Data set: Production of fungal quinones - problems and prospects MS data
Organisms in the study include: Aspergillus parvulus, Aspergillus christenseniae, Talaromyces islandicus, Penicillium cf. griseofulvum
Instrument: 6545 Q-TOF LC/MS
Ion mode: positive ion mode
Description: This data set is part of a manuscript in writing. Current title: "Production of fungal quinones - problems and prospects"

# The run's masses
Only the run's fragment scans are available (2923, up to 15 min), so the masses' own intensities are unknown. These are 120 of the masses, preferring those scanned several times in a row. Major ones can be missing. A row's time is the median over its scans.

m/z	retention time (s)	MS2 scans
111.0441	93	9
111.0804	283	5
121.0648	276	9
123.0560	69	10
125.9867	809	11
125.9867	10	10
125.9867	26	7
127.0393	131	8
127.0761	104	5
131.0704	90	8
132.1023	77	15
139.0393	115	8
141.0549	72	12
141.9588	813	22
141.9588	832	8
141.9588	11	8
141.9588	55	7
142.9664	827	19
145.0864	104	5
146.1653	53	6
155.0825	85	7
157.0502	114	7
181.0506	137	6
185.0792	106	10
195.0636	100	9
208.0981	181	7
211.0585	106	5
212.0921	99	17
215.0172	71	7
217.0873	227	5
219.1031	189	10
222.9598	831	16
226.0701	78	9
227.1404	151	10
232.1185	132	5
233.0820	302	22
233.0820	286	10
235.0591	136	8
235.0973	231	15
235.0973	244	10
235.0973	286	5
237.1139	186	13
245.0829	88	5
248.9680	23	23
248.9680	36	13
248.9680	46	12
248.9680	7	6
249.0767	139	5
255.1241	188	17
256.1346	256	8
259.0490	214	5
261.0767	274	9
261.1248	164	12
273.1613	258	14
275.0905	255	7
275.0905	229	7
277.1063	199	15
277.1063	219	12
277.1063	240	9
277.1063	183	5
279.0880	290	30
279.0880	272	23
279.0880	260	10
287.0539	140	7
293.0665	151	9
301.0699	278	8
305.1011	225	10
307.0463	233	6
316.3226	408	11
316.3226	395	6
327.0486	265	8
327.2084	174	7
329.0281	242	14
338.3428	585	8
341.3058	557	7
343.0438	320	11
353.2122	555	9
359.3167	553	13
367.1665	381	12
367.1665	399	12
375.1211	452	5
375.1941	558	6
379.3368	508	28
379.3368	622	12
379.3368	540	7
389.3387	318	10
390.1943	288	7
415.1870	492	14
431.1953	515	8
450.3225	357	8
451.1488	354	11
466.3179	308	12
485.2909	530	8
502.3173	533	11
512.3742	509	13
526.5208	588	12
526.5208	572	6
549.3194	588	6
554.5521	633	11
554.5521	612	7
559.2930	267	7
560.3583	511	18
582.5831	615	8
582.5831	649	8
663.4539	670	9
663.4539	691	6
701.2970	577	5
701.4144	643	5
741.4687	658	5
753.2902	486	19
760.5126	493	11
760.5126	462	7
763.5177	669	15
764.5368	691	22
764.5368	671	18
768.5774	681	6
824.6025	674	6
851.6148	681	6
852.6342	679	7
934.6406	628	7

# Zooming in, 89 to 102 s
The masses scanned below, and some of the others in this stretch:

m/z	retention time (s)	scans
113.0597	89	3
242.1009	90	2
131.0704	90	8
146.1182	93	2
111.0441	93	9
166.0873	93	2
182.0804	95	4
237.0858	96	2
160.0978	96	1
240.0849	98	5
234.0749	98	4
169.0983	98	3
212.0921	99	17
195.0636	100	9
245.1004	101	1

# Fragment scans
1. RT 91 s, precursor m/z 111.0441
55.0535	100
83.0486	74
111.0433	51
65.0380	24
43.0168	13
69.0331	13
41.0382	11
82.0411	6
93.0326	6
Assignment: Ion formula C6H7O2+; adduct and structure open.
Annotated peaks: 41.0382 C3H5+ loss of C3H2O2 | 43.0168 C2H3O+ loss of C4H4O | 55.0535 C4H7+ loss of C2O2 | 65.0380 C5H5+ loss of CH2O2 | 69.0331 C4H5O+ loss of C2H2O | 83.0486 C5H7O+ loss of CO | 93.0326 C6H5O+ loss of H2O | 111.0433 C6H7O2+ precursor

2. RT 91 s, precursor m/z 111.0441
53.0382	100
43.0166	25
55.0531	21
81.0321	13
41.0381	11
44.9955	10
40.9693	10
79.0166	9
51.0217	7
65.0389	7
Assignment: [M+H]+ of C6H6O2, probably 5-Methylfurfural, Cc1ccc(C=O)o1. Likely class: Organooxygen compounds.
Annotated peaks: 41.0381 C3H5+ loss of C3H2O2 | 51.0217 C4H3+ loss of C2H4O2 | 53.0382 C4H5+ loss of C2H2O2 | 55.0531 C4H7+ loss of C2O2 | 65.0389 C5H5+ loss of CH2O2 | 79.0166 C5H3O+ loss of CH4O
Ranked candidates for C6H6O2 [M+H]+: 74% 5-Methylfurfural, Cc1ccc(C=O)o1 | 26% something else

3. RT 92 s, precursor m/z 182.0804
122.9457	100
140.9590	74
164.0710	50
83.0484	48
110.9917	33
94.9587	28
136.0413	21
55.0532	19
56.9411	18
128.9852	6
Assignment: Ion formula probably C7H13NNaO3+. Another ion of the same compound would help confirm this. Some main peaks are unassigned, so the spectrum may be mixed.

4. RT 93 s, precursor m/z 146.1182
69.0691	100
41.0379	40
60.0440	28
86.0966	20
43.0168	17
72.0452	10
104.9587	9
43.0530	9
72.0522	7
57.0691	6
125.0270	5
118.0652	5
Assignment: Ion formula C7H16NO2+; adduct and structure open.
Annotated peaks: 41.0379 C3H5+ loss of C4H11NO2 | 43.0168 C2H3O+ loss of C5H13NO | 43.0530 C3H7+ loss of C4H9NO2 | 57.0691 C4H9+ loss of C3H7NO2 | 60.0440 C2H6NO+ loss of C5H10O | 69.0691 C5H9+ loss of C2H7NO2 | 72.0452 C3H6NO+ loss of C4H10O | 86.0966 C5H12N+ loss of C2H4O2

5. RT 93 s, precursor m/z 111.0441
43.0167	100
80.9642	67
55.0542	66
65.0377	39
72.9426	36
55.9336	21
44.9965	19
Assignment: Ion C6H7O2+, likely [M+H]+ of C6H6O2; structure open.
Annotated peaks: 43.0167 C2H3O+ loss of C4H4O | 44.9965 CHO2+ loss of C5H6 | 55.0542 C4H7+ loss of C2O2 | 65.0377 C5H5+ loss of CH2O2

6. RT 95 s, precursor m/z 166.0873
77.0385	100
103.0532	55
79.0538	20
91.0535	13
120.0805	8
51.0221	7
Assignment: [M+H]+ of Phenylalanine (C9H11NO2); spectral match. NC(Cc1ccccc1)C(=O)O. Class: Carboxylic acids and derivatives.
Annotated peaks: 51.0221 C4H3+ loss of C5H9NO2 | 77.0385 C6H5+ phenyl | 79.0538 C6H7+ from *c1ccccc1 | 91.0535 C7H7+ benzyl/tropylium | 103.0532 C8H7+ loss of CH5NO2 | 120.0805 C8H10N+ phenylalanine immonium

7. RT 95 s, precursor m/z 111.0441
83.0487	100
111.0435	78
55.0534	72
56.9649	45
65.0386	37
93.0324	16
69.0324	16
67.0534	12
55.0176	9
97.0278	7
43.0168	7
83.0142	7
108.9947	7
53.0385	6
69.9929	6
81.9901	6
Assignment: Ion C6H7O2+, likely [M+H]+ of C6H6O2; structure open.
Annotated peaks: 43.0168 C2H3O+ loss of C4H4O | 53.0385 C4H5+ loss of C2H2O2 | 55.0176 C3H3O+ loss of C3H4O | 55.0534 C4H7+ loss of C2O2 | 65.0386 C5H5+ loss of CH2O2 | 67.0534 C5H7+ loss of CO2 | 69.0324 C4H5O+ loss of C2H2O | 83.0487 C5H7O+ loss of CO | 93.0324 C6H5O+ loss of H2O | 97.0278 C5H5O2+ loss of CH2 | 111.0435 C6H7O2+ precursor
Ranked candidates for C6H6O2 [M+H]+: 39% 2-Furanacetaldehyde, O=CCc1ccco1 | 5% Hydroquinone, Oc1ccc(O)cc1 | 4% Resorcinol, Oc1cccc(O)c1 | 3% 2-(furan-3-yl)acetaldehyde, O=CCc1ccoc1 | 49% something else

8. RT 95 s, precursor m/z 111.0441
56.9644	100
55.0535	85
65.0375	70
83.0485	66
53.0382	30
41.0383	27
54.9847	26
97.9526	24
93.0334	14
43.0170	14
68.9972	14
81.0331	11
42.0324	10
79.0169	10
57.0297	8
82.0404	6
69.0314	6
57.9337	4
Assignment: Ion C6H7O2+, likely [M+H]+ of C6H6O2; structure open.
Annotated peaks: 41.0383 C3H5+ loss of C3H2O2 | 43.0170 C2H3O+ loss of C4H4O | 53.0382 C4H5+ loss of C2H2O2 | 55.0535 C4H7+ loss of C2O2 | 65.0375 C5H5+ loss of CH2O2 | 68.9972 C3HO2+ loss of C3H6 | 79.0169 C5H3O+ loss of CH4O | 81.0331 C5H5O+ loss of CH2O | 83.0485 C5H7O+ loss of CO | 93.0334 C6H5O+ loss of H2O

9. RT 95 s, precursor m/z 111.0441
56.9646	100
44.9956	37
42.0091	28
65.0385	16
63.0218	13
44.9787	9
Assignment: Ion C6H7O2+, likely [M+H]+ of C6H6O2; structure open. Some main peaks are unassigned, so the spectrum may be mixed.

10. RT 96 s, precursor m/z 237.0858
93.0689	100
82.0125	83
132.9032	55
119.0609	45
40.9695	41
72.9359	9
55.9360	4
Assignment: Ion formula probably C9H14N2NaO4+. Another ion of the same compound would help confirm this.
Annotated peaks: 93.0689 C7H9+ loss of C2H5N2NaO4 | 119.0609 C7H7N2+

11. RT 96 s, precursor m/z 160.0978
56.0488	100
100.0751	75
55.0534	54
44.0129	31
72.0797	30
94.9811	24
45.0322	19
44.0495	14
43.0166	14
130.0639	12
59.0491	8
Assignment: [M+H]+ of C7H13NO3, probably C2:0 N-Acyl 5-aminovaleric acid, CC(=O)NCCCCC(=O)O. Likely class: Fatty Acyls.
Annotated peaks: 44.0129 CH2NO+ loss of C6H12O2 | 44.0495 C2H6N+ loss of C5H8O3 | 55.0534 C4H7+ loss of C3H7NO3 | 56.0488 C3H6N+ loss of C4H8O3 | 59.0491 C3H7O+ loss of C4H7NO2 | 72.0797 C4H10N+ loss of C3H4O3 | 100.0751 C5H10NO+ from *CCCNC(C)=O
Ranked candidates for C7H13NO3 [M+H]+: 74% C2:0 N-Acyl 5-aminovaleric acid, CC(=O)NCCCCC(=O)O | 26% something else

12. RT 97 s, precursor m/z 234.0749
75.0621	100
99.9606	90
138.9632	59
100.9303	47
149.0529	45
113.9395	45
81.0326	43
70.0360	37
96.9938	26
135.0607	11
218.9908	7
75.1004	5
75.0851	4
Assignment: Ion formula C10H13NNaO4+; adduct and structure open. Another ion of the same compound would help confirm this. Some main peaks are unassigned, so the spectrum may be mixed.

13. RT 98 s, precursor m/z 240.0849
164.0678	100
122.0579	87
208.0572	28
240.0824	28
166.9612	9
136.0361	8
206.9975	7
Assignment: Neutral losses: CH4O to 208.0572. Candidate ion formulas, none certain: C9H15NNaO5+ 0.11. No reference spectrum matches.

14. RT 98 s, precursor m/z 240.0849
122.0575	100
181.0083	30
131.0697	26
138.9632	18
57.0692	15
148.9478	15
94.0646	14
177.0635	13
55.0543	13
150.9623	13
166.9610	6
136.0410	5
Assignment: By mass alone: 94.0646 C6H8N+, 57.0692 C4H9+, 55.0543 C4H7+. Candidate ion formulas, none certain: C9H15NNaO5+ 0.10. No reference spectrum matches.

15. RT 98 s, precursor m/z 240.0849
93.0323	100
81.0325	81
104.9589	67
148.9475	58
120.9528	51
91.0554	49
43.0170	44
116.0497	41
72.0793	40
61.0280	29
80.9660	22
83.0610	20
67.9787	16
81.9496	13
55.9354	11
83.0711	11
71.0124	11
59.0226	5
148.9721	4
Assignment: By mass alone: 116.0497 C8H6N+, 83.0610 C4H7N2+, 71.0124 C3H3O2+, 61.0280 C2H5O2+, 43.0170 C2H3O+. No confident formula. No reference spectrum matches.

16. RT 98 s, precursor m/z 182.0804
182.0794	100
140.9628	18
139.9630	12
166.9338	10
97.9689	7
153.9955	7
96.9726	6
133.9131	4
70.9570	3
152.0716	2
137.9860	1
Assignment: Comes out with scan 11, and together they fit one molecule, C7H13NO3, as [M+H]+ there and [M+Na]+ here. That would make the ion C7H13NNaO3+.

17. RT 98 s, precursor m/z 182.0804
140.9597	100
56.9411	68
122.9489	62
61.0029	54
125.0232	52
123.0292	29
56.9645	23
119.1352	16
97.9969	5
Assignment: Appears at about the same time as scan 11, and together they fit one molecule, C7H13NO3, as [M+H]+ there and [M+Na]+ here. The ion is then C7H13NNaO3+.

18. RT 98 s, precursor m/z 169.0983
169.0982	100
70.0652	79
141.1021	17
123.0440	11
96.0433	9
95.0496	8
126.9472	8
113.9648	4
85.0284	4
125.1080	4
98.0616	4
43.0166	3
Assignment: Neutral losses: CO to 141.1021. Candidate ion formulas, none certain: C8H13N2O2+ 0.64. Top candidate: [M+H]+ of C8H12N2O2. Under C8H13N2O2+: assigned product ions: 141.1021 C7H13N2O+, 123.0440 C7H7O2+, 96.0433 C5H6NO+, 95.0496 C6H7O+, 85.0284 C4H5O2+, 70.0652 C4H8N+. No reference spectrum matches.

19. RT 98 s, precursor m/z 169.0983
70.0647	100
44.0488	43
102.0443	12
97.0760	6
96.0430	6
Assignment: [M+H]+ of C8H12N2O2; best candidate, uncertain: Cyclo(-Ala-Pro), CC1N=C(O)C2CCCN2C1=O. Likely class: Carboxylic acids and derivatives.
Annotated peaks: 44.0488 C2H6N+ loss of C6H7NO2 | 70.0647 C4H8N+ loss of C4H5NO2 | 96.0430 C5H6NO+ loss of C3H7NO | 97.0760 C5H9N2+ loss of C3H4O2
Ranked candidates for C8H12N2O2 [M+H]+: 64% Cyclo(-Ala-Pro), CC1N=C(O)C2CCCN2C1=O | 36% something else

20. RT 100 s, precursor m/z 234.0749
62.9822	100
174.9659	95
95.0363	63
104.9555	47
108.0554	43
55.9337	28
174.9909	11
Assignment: Ion formula C10H13NNaO4+; adduct and structure open. Another ion of the same compound would help confirm this. Some main peaks are unassigned, so the spectrum may be mixed.

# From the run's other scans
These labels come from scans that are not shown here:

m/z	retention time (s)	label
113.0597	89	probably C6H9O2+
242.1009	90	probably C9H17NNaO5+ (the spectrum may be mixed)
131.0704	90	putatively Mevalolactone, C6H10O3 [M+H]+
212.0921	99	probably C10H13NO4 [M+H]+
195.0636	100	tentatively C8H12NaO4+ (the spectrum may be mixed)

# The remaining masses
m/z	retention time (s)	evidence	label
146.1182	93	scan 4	C7H16NO2+
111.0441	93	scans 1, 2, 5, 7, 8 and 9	likely 5-Methylfurfural, C6H6O2 [M+H]+
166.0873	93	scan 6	putatively Phenylalanine, C9H11NO2 [M+H]+
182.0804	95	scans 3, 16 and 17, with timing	probably [M+Na]+ of the molecule that gives 160.0978 (likely C2:0 N-Acyl 5-aminovaleric acid)
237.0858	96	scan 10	tentatively C9H14N2NaO4+
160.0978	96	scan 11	likely C2:0 N-Acyl 5-aminovaleric acid, C7H13NO3 [M+H]+
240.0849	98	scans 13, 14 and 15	not assigned
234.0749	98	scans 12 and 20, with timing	probably [M+Na]+ of the molecule that gives 212.0921 (C10H13NO4)
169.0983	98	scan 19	tentatively Cyclo(-Ala-Pro), C8H12N2O2 [M+H]+
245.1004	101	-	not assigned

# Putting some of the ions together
- At 96 s, 2 masses probably come from one molecule, likely C2:0 N-Acyl 5-aminovaleric acid (C7H13NO3): 160.0978 [M+H]+ and 182.0804 [M+Na]+.
- At 99 s, 2 masses probably come from one molecule, C10H13NO4: 212.0921 [M+H]+ and 234.0749 [M+Na]+.